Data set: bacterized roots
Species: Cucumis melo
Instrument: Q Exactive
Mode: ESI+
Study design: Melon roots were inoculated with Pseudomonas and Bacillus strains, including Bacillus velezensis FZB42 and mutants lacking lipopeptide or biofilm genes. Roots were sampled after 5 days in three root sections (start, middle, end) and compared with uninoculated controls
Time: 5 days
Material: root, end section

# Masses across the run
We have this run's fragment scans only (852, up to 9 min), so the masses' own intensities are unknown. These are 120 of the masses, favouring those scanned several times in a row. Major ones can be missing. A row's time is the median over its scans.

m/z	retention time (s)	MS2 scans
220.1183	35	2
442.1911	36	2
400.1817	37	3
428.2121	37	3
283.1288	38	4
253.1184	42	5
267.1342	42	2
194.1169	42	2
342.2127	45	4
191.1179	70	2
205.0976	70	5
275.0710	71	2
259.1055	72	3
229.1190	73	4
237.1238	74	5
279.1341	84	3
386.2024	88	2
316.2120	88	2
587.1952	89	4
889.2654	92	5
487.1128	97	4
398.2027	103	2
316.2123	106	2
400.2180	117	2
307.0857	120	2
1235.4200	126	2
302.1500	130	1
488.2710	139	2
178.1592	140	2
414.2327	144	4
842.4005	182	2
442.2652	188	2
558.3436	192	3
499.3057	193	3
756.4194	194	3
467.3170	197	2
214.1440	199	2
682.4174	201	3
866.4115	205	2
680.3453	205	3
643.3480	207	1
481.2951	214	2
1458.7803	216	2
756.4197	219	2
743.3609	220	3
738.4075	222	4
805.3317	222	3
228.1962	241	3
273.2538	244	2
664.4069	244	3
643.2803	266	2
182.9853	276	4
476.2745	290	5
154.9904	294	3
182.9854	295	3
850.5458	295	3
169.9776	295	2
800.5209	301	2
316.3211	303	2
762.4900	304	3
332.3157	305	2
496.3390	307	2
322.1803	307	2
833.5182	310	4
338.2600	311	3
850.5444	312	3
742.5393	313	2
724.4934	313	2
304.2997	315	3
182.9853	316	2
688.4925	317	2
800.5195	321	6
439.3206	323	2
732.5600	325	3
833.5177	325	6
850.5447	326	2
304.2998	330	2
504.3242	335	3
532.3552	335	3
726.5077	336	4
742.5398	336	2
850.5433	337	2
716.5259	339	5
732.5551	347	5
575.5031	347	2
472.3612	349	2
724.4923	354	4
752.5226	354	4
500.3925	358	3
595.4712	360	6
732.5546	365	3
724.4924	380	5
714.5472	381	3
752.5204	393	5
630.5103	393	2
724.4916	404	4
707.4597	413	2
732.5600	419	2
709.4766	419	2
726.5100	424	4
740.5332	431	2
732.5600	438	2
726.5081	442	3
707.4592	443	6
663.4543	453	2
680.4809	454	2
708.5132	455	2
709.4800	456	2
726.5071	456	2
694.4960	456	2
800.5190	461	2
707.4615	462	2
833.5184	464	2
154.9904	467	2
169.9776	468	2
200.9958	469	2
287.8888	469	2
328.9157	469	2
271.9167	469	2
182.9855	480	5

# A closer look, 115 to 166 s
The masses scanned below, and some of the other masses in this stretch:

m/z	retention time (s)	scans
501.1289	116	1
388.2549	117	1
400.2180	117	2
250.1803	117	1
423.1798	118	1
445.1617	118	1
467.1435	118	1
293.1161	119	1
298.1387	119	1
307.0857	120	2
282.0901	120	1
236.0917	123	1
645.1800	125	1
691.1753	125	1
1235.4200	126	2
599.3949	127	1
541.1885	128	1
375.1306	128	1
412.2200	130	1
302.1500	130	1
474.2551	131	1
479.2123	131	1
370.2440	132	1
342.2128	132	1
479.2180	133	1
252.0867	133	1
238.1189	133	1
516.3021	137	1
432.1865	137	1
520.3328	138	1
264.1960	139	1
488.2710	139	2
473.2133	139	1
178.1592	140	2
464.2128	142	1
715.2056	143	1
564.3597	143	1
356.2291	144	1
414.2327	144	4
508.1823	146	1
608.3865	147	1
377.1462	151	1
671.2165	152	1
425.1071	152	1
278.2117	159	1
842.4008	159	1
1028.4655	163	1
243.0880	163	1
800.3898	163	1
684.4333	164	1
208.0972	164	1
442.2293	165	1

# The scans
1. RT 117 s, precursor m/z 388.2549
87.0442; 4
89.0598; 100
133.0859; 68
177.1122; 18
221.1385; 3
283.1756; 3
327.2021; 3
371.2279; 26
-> Octaethylene glycol, OCCOCCOCCOCCOCCOCCOCCOCCO; C16H34O9, [M+NH4]+. No standard was run.
Assigned peaks: 371.2279 C16H35O9+ loss of NH3; 177.1122 C8H17O4+; 133.0859 C6H13O3+; 89.0598 C4H9O2+
Ranked candidates for C16H34O9 [M+NH4]+: Octaethylene glycol, OCCOCCOCCOCCOCCOCCOCCOCCO (0.91); something else (0.09)

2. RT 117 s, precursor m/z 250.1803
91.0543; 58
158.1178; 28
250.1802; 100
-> C15H24NO2+; most likely C15H24NO2 as [M]+. No structure assigned.
Assigned peaks: 250.1802 C15H24NO2+ precursor; 158.1178 C8H16NO2+ loss of C7H8; 91.0543 C7H7+
Ranked candidates: C[N+](C)(CCCCCC(=O)O)Cc1ccccc1 as [M]+ (in silico) (0.21); 8-(benzylamino)octanoic acid, O=C(O)CCCCCCCNCc1ccccc1 as [M+H]+ (0.03); something else (0.76)

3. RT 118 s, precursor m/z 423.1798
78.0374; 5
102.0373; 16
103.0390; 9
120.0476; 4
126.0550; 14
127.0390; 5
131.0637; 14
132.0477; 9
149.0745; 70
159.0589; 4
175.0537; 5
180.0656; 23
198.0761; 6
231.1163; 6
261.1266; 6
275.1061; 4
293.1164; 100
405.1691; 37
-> C17H31N2O8S+; most likely C17H30N2O8S as [M+H]+. No structure assigned.
Assigned peaks: 405.1691 C17H29N2O7S+ loss of H2O; 293.1164 C11H21N2O5S+; 261.1266 C11H21N2O3S+; 231.1163 C10H19N2O2S+; 198.0761 C9H12NO4+; 180.0656 C9H10NO3+; 149.0745 C5H13N2OS+; 132.0477 C5H10NOS+; 131.0637 C5H11N2S+; 127.0390 C6H7O3+; 126.0550 C6H8NO2+; 120.0476 C4H10NOS+; 103.0390 C4H7O3+; 102.0373 C4H8NS+; 78.0374 C2H8NS+
Ranked candidates for C17H30N2O8S [M+H]+: CC(C)(CO)C(O)C(=O)NCCC(=O)NCCSC(=O)CC(O)CCC(=O)O (0.11); CC(O)(CC(=O)O)CC(=O)SCCNC(=O)CCNC(=O)C(O)C(C)(C)CO (in silico) (0.05); something else (0.84)

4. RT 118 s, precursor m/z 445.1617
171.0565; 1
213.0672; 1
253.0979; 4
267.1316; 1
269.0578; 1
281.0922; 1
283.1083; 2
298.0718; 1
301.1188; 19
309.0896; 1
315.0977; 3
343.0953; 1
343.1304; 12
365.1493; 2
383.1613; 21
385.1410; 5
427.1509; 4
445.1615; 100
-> Elutes with scan 3, and the two masses fit one molecule, C17H30N2O8S, as [M+H]+ there and [M+Na]+ here. So this ion is probably C17H30N2NaO8S+.
Assigned peaks: 445.1615 C17H30N2NaO8S+ precursor; 427.1509 C17H28N2NaO7S+ loss of H2O; 385.1410 C15H26N2NaO6S+ loss of C2H4O2; 383.1613 C16H28N2NaO5S+ loss of CH2O3; 365.1493 C16H26N2NaO4S+ loss of CH4O4; 343.1304 C13H24N2NaO5S+; 315.0977 C11H20N2NaO5S+; 309.0896 C14H17N2O4S+; 283.1083 C11H20N2NaO3S+; 269.0578 C9H14N2NaO4S+; 267.1316 C11H20N2NaO4+; 253.0979 C10H18N2NaO2S+; 171.0565 C5H12N2NaOS+

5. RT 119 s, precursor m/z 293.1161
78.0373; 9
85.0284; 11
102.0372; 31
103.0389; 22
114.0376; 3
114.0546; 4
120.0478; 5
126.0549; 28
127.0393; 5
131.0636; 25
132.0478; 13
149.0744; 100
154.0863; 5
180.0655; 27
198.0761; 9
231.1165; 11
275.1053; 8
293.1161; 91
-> The ion is C11H21N2O5S+.
Assigned peaks: 293.1161 C11H21N2O5S+ precursor; 275.1053 C11H19N2O4S+ loss of H2O; 231.1165 C10H19N2O2S+ loss of CH2O3; 198.0761 C9H12NO4+; 180.0655 C9H10NO3+; 154.0863 C8H12NO2+; 149.0744 C5H13N2OS+; 132.0478 C5H10NOS+; 131.0636 C5H11N2S+; 127.0393 C6H7O3+; 126.0549 C6H8NO2+; 120.0478 C4H10NOS+; 103.0389 C4H7O3+; 102.0372 C4H8NS+; 85.0284 C4H5O2+; 78.0373 C2H8NS+

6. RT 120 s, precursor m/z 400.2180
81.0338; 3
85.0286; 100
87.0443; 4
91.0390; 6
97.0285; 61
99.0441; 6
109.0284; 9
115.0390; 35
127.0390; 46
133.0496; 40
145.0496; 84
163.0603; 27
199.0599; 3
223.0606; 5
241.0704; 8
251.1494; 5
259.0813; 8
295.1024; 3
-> C16H34NO10+; most likely C16H30O10 as [M+NH4]+. No structure assigned. Likely class: Fatty Acyls.
Assigned peaks: 251.1494 C11H23O6+; 163.0603 C6H11O5+; 145.0496 C6H9O4+; 133.0496 C5H9O4+; 127.0390 C6H7O3+; 115.0390 C5H7O3+; 109.0284 C6H5O2+; 99.0441 C5H7O2+; 97.0285 C5H5O2+; 91.0390 C3H7O3+; 87.0443 C4H7O2+; 85.0286 C4H5O2+
Ranked candidates for C16H30O10 [M+NH4]+: CC(C)CCOC1OC(COC2OCC(O)C(O)C2O)C(O)C(O)C1O (0.13); CCCCCOC1OC(COC2OCC(O)C(O)C2O)C(O)C(O)C1O (in silico) (0.07); something else (0.80)

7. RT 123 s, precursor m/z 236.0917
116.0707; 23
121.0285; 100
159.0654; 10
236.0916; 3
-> C12H14NO4+; most likely C12H13NO4 as [M+H]+. No structure assigned.
Assigned peaks: 236.0916 C12H14NO4+ precursor; 159.0654 C7H11O4+ loss of C5H3N; 121.0285 C7H5O2+; 116.0707 C5H10NO2+

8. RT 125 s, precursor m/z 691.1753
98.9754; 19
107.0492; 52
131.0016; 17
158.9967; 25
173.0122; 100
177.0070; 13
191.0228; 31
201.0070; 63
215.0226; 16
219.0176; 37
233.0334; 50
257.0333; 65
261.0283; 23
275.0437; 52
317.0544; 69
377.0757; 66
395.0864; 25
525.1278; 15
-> Small ions: 107.0492 C7H7O+. Ranked ion formulas (unconfirmed): C25H41O18P2+, score 0.15. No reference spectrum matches.

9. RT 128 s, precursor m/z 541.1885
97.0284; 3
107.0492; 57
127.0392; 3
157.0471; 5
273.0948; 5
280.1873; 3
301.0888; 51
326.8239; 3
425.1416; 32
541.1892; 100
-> C23H34NaO13+; most likely C23H34O13 as [M+Na]+. No structure assigned.
Assigned peaks: 541.1892 C23H34NaO13+ precursor; 425.1416 C18H26NaO10+; 301.0888 C11H18NaO8+; 273.0948 C10H18NaO7+; 157.0471 C5H10NaO4+; 127.0392 C6H7O3+; 107.0492 C7H7O+; 97.0284 C5H5O2+

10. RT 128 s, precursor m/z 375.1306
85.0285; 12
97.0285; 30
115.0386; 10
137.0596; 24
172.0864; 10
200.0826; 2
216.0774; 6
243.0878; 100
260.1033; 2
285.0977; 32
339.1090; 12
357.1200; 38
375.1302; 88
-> C17H19N4O6+; most likely C17H18N4O6 as [M+H]+. No structure assigned. Likely class: Pteridines and derivatives.
Assigned peaks: 375.1302 C17H19N4O6+ precursor; 357.1200 C17H17N4O5+ loss of H2O; 339.1090 C17H15N4O4+ loss of 2 H2O; 285.0977 C14H13N4O3+ loss of C3H6O3; 243.0878 C12H11N4O2+; 216.0774 C11H10N3O2+; 172.0864 C10H10N3+; 137.0596 C8H9O2+; 115.0386 C5H7O3+; 97.0285 C5H5O2+; 85.0285 C4H5O2+

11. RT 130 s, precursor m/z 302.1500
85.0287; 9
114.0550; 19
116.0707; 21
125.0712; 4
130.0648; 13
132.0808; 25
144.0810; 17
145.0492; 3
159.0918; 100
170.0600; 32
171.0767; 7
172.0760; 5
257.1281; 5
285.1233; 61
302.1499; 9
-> [M+H]+ of C16H19N3O3. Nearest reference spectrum trp-pro, NC(Cc1c[nH]c2ccccc12)C(=O)N1CCCC1C(=O)O; the fit is partial, so an isomer is as likely.
Assigned peaks: 302.1499 C16H20N3O3+ precursor; 285.1233 C16H17N2O3+ loss of NH3; 257.1281 C15H17N2O2+ loss of CH3NO; 170.0600 C11H8NO+; 159.0918 C10H11N2+; 144.0810 C10H10N+; 132.0808 C9H10N+

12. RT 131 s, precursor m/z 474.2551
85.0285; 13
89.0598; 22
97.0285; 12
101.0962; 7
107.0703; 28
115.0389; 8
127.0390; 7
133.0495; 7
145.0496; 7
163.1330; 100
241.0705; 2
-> C19H40NO12+; most likely C19H36O12 as [M+NH4]+. No structure assigned. Likely class: Organooxygen compounds.
Assigned peaks: 163.1330 C8H19O3+; 145.0496 C6H9O4+; 133.0495 C5H9O4+; 127.0390 C6H7O3+; 115.0389 C5H7O3+; 107.0703 C4H11O3+; 101.0962 C6H13O+; 97.0285 C5H5O2+; 89.0598 C4H9O2+; 85.0285 C4H5O2+

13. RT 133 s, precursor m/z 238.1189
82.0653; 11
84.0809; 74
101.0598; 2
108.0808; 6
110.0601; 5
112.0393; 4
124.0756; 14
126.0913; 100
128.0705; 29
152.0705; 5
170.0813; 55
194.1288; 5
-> C11H16N3O3+; most likely C11H15N3O3 as [M+H]+. No structure assigned.
Assigned peaks: 194.1288 C10H16N3O+ loss of CO2; 170.0813 C8H12NO3+ loss of C3H4N2; 152.0705 C8H10NO2+ loss of C3H6N2O; 128.0705 C6H10NO2+; 126.0913 C7H12NO+; 124.0756 C7H10NO+; 110.0601 C6H8NO+; 108.0808 C7H10N+; 84.0809 C5H10N+; 82.0653 C5H8N+

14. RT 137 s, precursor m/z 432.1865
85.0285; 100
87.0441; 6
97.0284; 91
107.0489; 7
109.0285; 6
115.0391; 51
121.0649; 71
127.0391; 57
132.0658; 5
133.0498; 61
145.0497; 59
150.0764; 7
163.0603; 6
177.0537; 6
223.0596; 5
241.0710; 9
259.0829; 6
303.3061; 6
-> C19H30NO10+; most likely C19H26O10 as [M+NH4]+. No structure assigned.
Assigned peaks: 241.0710 C11H13O6+; 223.0596 C11H11O5+; 177.0537 C10H9O3+; 163.0603 C6H11O5+; 150.0764 C5H12NO4+; 145.0497 C6H9O4+; 133.0498 C5H9O4+; 127.0391 C6H7O3+; 121.0649 C8H9O+; 115.0391 C5H7O3+; 109.0285 C6H5O2+; 107.0489 C7H7O+; 97.0284 C5H5O2+; 87.0441 C4H7O2+; 85.0285 C4H5O2+
Ranked candidates for C19H26O10 [M+NH4]+: Ptelatoside A, C=Cc1ccc(OC2OC(COC3OCC(O)C(O)C3O)C(O)C(O)C2O)cc1 (0.18); C=Cc1ccc(OC2OC(COC3OCC(O)(CO)C3O)C(O)C(O)C2O)cc1 (0.10); something else (0.72)

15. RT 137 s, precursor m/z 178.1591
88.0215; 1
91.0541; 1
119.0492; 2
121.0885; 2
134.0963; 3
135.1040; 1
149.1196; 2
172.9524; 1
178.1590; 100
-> C12H20N+; most likely C12H19N as [M+H]+. No structure assigned.
Assigned peaks: 178.1590 C12H20N+ precursor; 149.1196 C10H15N+•; 135.1040 C9H13N+•; 134.0963 C9H12N+ loss of C3H8; 121.0885 C8H11N+•; 91.0541 C7H7+ loss of C5H13N

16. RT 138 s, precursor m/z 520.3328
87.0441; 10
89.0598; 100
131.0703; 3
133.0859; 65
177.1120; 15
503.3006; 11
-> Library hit: undecaethylene glycol; C22H46O12; [M+NH4]+; O(CCOCCOCCOCCOCCO)CCOCCOCCOCCOCCOCCO. No standard was run, so an isomer is possible.
Assigned peaks: 177.1120 C8H17O4+; 133.0859 C6H13O3+; 131.0703 C6H11O3+; 89.0598 C4H9O2+; 87.0441 C4H7O2+

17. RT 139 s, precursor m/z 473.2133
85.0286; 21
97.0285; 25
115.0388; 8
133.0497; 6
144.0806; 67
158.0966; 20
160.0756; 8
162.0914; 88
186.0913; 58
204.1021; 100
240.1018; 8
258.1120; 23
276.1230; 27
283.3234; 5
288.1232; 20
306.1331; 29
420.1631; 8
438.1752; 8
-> C21H33N2O10+; most likely C21H29NO10 as [M+NH4]+. No structure assigned.
Assigned peaks: 438.1752 C21H28NO9+ loss of H2O + NH3; 306.1331 C16H20NO5+; 276.1230 C15H18NO4+; 258.1120 C15H16NO3+; 240.1018 C15H14NO2+; 204.1021 C12H14NO2+; 186.0913 C12H12NO+; 162.0914 C10H12NO+; 160.0756 C10H10NO+; 158.0966 C11H12N+; 144.0806 C10H10N+; 133.0497 C5H9O4+; 115.0388 C5H7O3+; 97.0285 C5H5O2+; 85.0286 C4H5O2+

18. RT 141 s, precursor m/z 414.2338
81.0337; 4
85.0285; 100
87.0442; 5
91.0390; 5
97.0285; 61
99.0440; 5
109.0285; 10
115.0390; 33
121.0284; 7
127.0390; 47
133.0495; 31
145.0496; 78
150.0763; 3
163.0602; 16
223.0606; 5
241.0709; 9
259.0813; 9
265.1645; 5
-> C17H36NO10+; most likely C17H32O10 as [M+NH4]+. No structure assigned.
Assigned peaks: 265.1645 C12H25O6+; 223.0606 C11H11O5+; 163.0602 C6H11O5+; 145.0496 C6H9O4+; 133.0495 C5H9O4+; 127.0390 C6H7O3+; 121.0284 C7H5O2+; 115.0390 C5H7O3+; 109.0285 C6H5O2+; 99.0440 C5H7O2+; 97.0285 C5H5O2+; 91.0390 C3H7O3+; 87.0442 C4H7O2+; 85.0285 C4H5O2+; 81.0337 C5H5O+
Ranked candidates for C17H32O10 [M+NH4]+: hexyl 6-O-pentopyranosylhexopyranoside, CCCCCCOC1OC(COC2OCC(O)C(O)C2O)C(O)C(O)C1O (0.42); 1-Hexanol arabinosylglucoside, CCCCCCOC1OC(COC2OC(CO)C(O)C2O)C(O)C(O)C1O (0.09); something else (0.49)

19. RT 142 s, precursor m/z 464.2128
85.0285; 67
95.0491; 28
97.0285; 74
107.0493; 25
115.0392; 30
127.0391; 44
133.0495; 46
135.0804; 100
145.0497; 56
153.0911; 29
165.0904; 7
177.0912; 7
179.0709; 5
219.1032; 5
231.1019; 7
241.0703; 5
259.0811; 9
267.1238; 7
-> C20H34NO11+; most likely C20H30O11 as [M+NH4]+. No structure assigned.
Assigned peaks: 267.1238 C14H19O5+; 259.0811 C11H15O7+; 241.0703 C11H13O6+; 231.1019 C14H15O3+; 179.0709 C10H11O3+; 177.0912 C11H13O2+; 165.0904 C10H13O2+; 153.0911 C9H13O2+; 145.0497 C6H9O4+; 135.0804 C9H11O+; 133.0495 C5H9O4+; 127.0391 C6H7O3+; 115.0392 C5H7O3+; 107.0493 C7H7O+; 97.0285 C5H5O2+; 95.0491 C6H7O+; 85.0285 C4H5O2+

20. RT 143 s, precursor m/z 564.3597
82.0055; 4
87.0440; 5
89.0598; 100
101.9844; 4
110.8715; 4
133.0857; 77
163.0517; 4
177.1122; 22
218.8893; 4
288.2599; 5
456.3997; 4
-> dodecaethylene glycol, OCCOCCOCCOCCOCCOCCOCCOCCOCCOCCOCCOCCO; C24H50O13, [M+NH4]+. No standard was run.
Assigned peaks: 177.1122 C8H17O4+; 133.0857 C6H13O3+; 89.0598 C4H9O2+; 87.0440 C4H7O2+
Ranked candidates for C24H50O13 [M+NH4]+: dodecaethylene glycol, OCCOCCOCCOCCOCCOCCOCCOCCOCCOCCOCCOCCO (0.95); something else (0.05)

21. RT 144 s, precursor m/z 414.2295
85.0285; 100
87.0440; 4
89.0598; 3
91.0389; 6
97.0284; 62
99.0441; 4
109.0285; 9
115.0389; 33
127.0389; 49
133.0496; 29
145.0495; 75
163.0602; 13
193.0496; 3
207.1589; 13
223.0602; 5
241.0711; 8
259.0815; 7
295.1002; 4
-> Small ions: 127.0389 C6H7O3+, 115.0389 C5H7O3+, 109.0285 C6H5O2+, 97.0284 C5H5O2+, 91.0389 C3H7O3+, 85.0285 C4H5O2+. Ranked ion formulas (unconfirmed): C24H32NO5+, score 0.15. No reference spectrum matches.

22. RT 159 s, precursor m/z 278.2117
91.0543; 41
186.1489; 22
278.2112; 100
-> C17H28NO2+; most likely C17H28NO2 as [M]+. No structure assigned.
Assigned peaks: 278.2112 C17H28NO2+ precursor; 186.1489 C10H20NO2+ loss of C7H8; 91.0543 C7H7+
Ranked candidates: C[N+](C)(CCCCCCCC(=O)O)Cc1ccccc1 as [M]+ (in silico) (0.18); 10-(benzylamino)decanoic acid, O=C(O)CCCCCCCCCNCc1ccccc1 as [M+H]+ (0.04); something else (0.78)

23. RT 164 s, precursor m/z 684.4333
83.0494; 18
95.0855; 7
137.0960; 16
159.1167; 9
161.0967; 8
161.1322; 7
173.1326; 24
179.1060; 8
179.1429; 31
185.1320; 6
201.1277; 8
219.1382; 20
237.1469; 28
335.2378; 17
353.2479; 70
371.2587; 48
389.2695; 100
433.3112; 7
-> C36H62NO11+; most likely C36H58O11 as [M+NH4]+. No structure assigned.
Assigned peaks: 389.2695 C24H37O4+; 371.2587 C24H35O3+; 353.2479 C24H33O2+; 335.2378 C24H31O+; 219.1382 C14H19O2+; 201.1277 C14H17O+; 185.1320 C14H17+; 179.1429 C12H19O+; 179.1060 C11H15O2+; 173.1326 C13H17+; 161.1322 C12H17+; 161.0967 C11H13O+; 159.1167 C12H15+; 137.0960 C9H13O+; 95.0855 C7H11+; 83.0494 C5H7O+

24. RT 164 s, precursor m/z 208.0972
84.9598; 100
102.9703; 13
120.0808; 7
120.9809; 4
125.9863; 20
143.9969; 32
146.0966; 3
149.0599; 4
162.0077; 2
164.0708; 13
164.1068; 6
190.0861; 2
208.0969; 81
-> Probably not a sample metabolite as such: calcium adduct ion, CaC5H18N3O3+.

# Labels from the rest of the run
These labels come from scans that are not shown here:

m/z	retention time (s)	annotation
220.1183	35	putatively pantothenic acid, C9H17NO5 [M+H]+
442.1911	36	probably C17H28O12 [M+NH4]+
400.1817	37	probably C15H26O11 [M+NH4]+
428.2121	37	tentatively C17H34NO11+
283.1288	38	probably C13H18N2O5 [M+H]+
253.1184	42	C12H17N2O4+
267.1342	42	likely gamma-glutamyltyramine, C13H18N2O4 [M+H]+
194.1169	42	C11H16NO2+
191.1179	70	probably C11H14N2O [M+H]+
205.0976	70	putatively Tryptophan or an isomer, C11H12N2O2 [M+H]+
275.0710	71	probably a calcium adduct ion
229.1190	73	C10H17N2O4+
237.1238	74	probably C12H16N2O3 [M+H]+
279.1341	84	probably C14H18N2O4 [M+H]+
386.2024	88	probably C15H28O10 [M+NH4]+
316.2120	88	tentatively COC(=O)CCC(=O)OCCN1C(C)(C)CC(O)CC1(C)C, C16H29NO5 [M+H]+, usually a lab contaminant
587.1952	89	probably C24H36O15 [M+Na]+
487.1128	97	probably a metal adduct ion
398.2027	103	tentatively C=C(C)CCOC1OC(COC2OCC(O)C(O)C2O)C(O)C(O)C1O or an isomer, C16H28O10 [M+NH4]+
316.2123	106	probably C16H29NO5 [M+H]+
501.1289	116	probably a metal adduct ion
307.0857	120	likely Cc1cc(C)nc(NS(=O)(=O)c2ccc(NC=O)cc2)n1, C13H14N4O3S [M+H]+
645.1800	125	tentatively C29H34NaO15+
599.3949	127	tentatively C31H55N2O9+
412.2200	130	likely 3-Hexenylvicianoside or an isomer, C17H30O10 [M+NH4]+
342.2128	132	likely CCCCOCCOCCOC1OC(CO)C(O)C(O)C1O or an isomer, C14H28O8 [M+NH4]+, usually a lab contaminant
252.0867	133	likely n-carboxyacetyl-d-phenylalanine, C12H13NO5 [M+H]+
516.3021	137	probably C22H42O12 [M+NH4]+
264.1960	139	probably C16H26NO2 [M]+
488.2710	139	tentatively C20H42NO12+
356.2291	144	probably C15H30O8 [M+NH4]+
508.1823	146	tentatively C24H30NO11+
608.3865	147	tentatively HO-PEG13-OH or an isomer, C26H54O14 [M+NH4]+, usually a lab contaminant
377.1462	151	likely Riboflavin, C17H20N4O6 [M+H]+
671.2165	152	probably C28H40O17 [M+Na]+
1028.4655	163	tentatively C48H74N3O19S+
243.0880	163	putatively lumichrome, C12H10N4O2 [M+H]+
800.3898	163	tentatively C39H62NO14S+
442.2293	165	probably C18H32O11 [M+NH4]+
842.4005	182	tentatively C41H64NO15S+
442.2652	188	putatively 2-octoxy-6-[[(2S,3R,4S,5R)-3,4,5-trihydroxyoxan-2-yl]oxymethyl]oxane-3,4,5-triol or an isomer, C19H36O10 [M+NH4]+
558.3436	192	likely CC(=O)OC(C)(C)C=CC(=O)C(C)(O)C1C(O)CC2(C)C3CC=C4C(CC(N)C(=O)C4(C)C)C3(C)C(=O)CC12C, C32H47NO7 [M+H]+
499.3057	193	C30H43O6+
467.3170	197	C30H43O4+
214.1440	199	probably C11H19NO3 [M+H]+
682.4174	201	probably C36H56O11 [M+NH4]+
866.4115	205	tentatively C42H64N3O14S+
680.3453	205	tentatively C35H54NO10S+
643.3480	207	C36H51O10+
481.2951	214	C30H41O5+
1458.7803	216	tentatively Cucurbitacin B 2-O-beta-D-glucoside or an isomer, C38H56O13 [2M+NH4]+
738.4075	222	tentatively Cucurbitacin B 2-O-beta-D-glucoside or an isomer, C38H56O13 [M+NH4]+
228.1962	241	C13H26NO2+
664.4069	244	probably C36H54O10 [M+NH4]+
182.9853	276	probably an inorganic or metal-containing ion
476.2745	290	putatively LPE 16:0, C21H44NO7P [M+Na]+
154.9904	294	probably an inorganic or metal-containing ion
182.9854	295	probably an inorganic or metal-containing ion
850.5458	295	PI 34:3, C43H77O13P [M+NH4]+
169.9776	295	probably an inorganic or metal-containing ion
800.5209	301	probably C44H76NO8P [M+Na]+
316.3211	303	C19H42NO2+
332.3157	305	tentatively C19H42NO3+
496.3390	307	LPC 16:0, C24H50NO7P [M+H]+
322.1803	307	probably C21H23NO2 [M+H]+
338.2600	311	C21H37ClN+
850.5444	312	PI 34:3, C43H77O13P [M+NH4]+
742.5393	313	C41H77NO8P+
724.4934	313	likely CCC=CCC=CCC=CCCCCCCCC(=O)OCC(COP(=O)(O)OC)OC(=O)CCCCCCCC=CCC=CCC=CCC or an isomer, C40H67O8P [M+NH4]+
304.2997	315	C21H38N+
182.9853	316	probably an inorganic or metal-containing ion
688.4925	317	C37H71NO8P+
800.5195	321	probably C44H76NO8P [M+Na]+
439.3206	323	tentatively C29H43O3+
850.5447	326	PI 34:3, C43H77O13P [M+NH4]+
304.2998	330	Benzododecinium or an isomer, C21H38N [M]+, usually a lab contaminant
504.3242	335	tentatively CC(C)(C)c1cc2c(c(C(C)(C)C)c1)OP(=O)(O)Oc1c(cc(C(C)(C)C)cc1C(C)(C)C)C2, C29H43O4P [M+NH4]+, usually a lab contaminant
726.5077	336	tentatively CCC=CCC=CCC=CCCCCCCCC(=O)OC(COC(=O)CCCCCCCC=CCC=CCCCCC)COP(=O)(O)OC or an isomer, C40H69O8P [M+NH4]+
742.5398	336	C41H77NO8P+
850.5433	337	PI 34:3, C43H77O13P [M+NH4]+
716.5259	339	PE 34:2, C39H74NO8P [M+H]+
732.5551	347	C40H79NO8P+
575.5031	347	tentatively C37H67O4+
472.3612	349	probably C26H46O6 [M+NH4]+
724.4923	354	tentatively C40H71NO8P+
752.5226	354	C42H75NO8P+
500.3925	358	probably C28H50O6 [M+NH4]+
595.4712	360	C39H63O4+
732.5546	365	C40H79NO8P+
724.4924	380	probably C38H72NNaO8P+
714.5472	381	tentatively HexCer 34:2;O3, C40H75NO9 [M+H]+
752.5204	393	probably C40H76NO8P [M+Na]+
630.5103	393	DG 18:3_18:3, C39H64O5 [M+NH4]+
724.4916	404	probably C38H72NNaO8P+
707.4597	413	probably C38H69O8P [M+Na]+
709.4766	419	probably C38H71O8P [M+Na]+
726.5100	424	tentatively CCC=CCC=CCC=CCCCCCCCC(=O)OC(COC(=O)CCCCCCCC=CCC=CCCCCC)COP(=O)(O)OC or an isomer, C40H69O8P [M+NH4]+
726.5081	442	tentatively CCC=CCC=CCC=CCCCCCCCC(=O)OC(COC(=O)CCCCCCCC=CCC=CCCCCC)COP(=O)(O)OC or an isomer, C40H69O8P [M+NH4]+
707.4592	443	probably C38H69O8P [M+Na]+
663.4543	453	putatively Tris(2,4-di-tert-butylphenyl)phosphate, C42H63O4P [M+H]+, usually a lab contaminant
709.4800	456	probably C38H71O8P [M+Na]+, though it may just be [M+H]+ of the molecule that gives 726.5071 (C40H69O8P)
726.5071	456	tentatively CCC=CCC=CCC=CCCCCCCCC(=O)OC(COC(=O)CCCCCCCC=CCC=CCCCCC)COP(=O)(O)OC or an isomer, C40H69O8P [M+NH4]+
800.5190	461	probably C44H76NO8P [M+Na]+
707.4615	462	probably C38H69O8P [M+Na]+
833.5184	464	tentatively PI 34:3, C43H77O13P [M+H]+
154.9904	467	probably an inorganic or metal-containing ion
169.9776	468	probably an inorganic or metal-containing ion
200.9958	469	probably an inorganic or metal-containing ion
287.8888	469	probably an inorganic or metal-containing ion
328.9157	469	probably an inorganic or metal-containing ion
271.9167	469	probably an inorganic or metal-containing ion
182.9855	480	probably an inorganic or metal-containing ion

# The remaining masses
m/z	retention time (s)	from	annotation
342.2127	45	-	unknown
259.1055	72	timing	probably [M+Na]+ of the molecule that gives 237.1238 (C12H16N2O3)
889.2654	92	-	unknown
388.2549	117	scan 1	Octaethylene glycol, C16H34O9 [M+NH4]+, usually a lab contaminant
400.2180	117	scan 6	probably C16H30O10 [M+NH4]+
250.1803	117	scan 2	probably C15H24NO2 [M]+
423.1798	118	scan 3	probably C17H30N2O8S [M+H]+
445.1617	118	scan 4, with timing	probably [M+Na]+ of the molecule that gives 423.1798 (C17H30N2O8S)
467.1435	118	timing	probably [M+2Na-H]+ of the molecule that gives 423.1798 (C17H30N2O8S)
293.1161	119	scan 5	C11H21N2O5S+
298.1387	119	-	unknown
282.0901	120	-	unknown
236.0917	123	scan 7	probably C12H13NO4 [M+H]+
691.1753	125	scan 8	unknown
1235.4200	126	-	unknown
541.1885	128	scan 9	probably C23H34O13 [M+Na]+
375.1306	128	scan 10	probably C17H18N4O6 [M+H]+
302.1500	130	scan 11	tentatively trp-pro or an isomer, C16H19N3O3 [M+H]+
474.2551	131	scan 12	probably C19H36O12 [M+NH4]+
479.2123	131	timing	probably [M+Na]+ of the molecule that gives 474.2551 (C19H36O12)
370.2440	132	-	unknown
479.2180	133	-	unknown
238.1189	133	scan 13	probably C11H15N3O3 [M+H]+
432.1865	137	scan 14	probably C19H26O10 [M+NH4]+
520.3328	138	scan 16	putatively undecaethylene glycol, C22H46O12 [M+NH4]+, usually a lab contaminant
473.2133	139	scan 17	probably C21H29NO10 [M+NH4]+
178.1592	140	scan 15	probably C12H19N [M+H]+
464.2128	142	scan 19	probably C20H30O11 [M+NH4]+
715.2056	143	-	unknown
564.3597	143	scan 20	dodecaethylene glycol, C24H50O13 [M+NH4]+, usually a lab contaminant
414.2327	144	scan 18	probably C17H32O10 [M+NH4]+
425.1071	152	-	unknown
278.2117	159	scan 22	probably C17H28NO2 [M]+
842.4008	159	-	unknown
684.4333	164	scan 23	probably C36H58O11 [M+NH4]+
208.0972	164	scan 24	probably a calcium adduct ion
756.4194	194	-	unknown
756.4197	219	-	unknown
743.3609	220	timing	probably [M+Na]+ of the molecule that gives 738.4075 (tentatively Cucurbitacin B 2-O-beta-D-glucoside or an isomer)
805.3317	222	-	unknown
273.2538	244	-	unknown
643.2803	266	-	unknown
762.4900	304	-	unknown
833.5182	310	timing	probably [M+H]+ of the molecule that gives 850.5444 (PI 34:3)
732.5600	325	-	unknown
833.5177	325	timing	probably [M+H]+ of the molecule that gives 850.5447 (PI 34:3)
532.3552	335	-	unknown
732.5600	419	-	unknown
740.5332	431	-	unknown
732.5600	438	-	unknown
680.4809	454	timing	probably [M+NH4]+ of the molecule that gives 663.4543 (putatively Tris(2,4-di-tert-butylphenyl)phosphate), usually a lab contaminant
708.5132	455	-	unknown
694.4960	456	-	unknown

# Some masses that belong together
- At 74 s, 2 masses probably come from one molecule, C12H16N2O3: 237.1238 [M+H]+ and 259.1055 [M+Na]+.
- At 118 s, 3 masses probably come from one molecule, C17H30N2O8S: 423.1798 [M+H]+, 445.1617 [M+Na]+ and 467.1435 [M+2Na-H]+.
- At 131 s, 2 masses probably come from one molecule, C19H36O12: 474.2551 [M+NH4]+ and 479.2123 [M+Na]+.
- At 222 s, 2 masses probably come from one molecule, tentatively Cucurbitacin B 2-O-beta-D-glucoside or an isomer (C38H56O13): 738.4075 [M+NH4]+ and 743.3609 [M+Na]+.
- At 312 s, 2 masses probably come from one molecule, PI 34:3 (C43H77O13P): 850.5444 [M+NH4]+ and 833.5182 [M+H]+.
- At 326 s, 2 masses probably come from one molecule, PI 34:3 (C43H77O13P): 850.5447 [M+NH4]+ and 833.5177 [M+H]+.
- At 453 s, 2 masses probably come from one molecule, putatively Tris(2,4-di-tert-butylphenyl)phosphate (C42H63O4P), usually a lab contaminant: 663.4543 [M+H]+ and 680.4809 [M+NH4]+.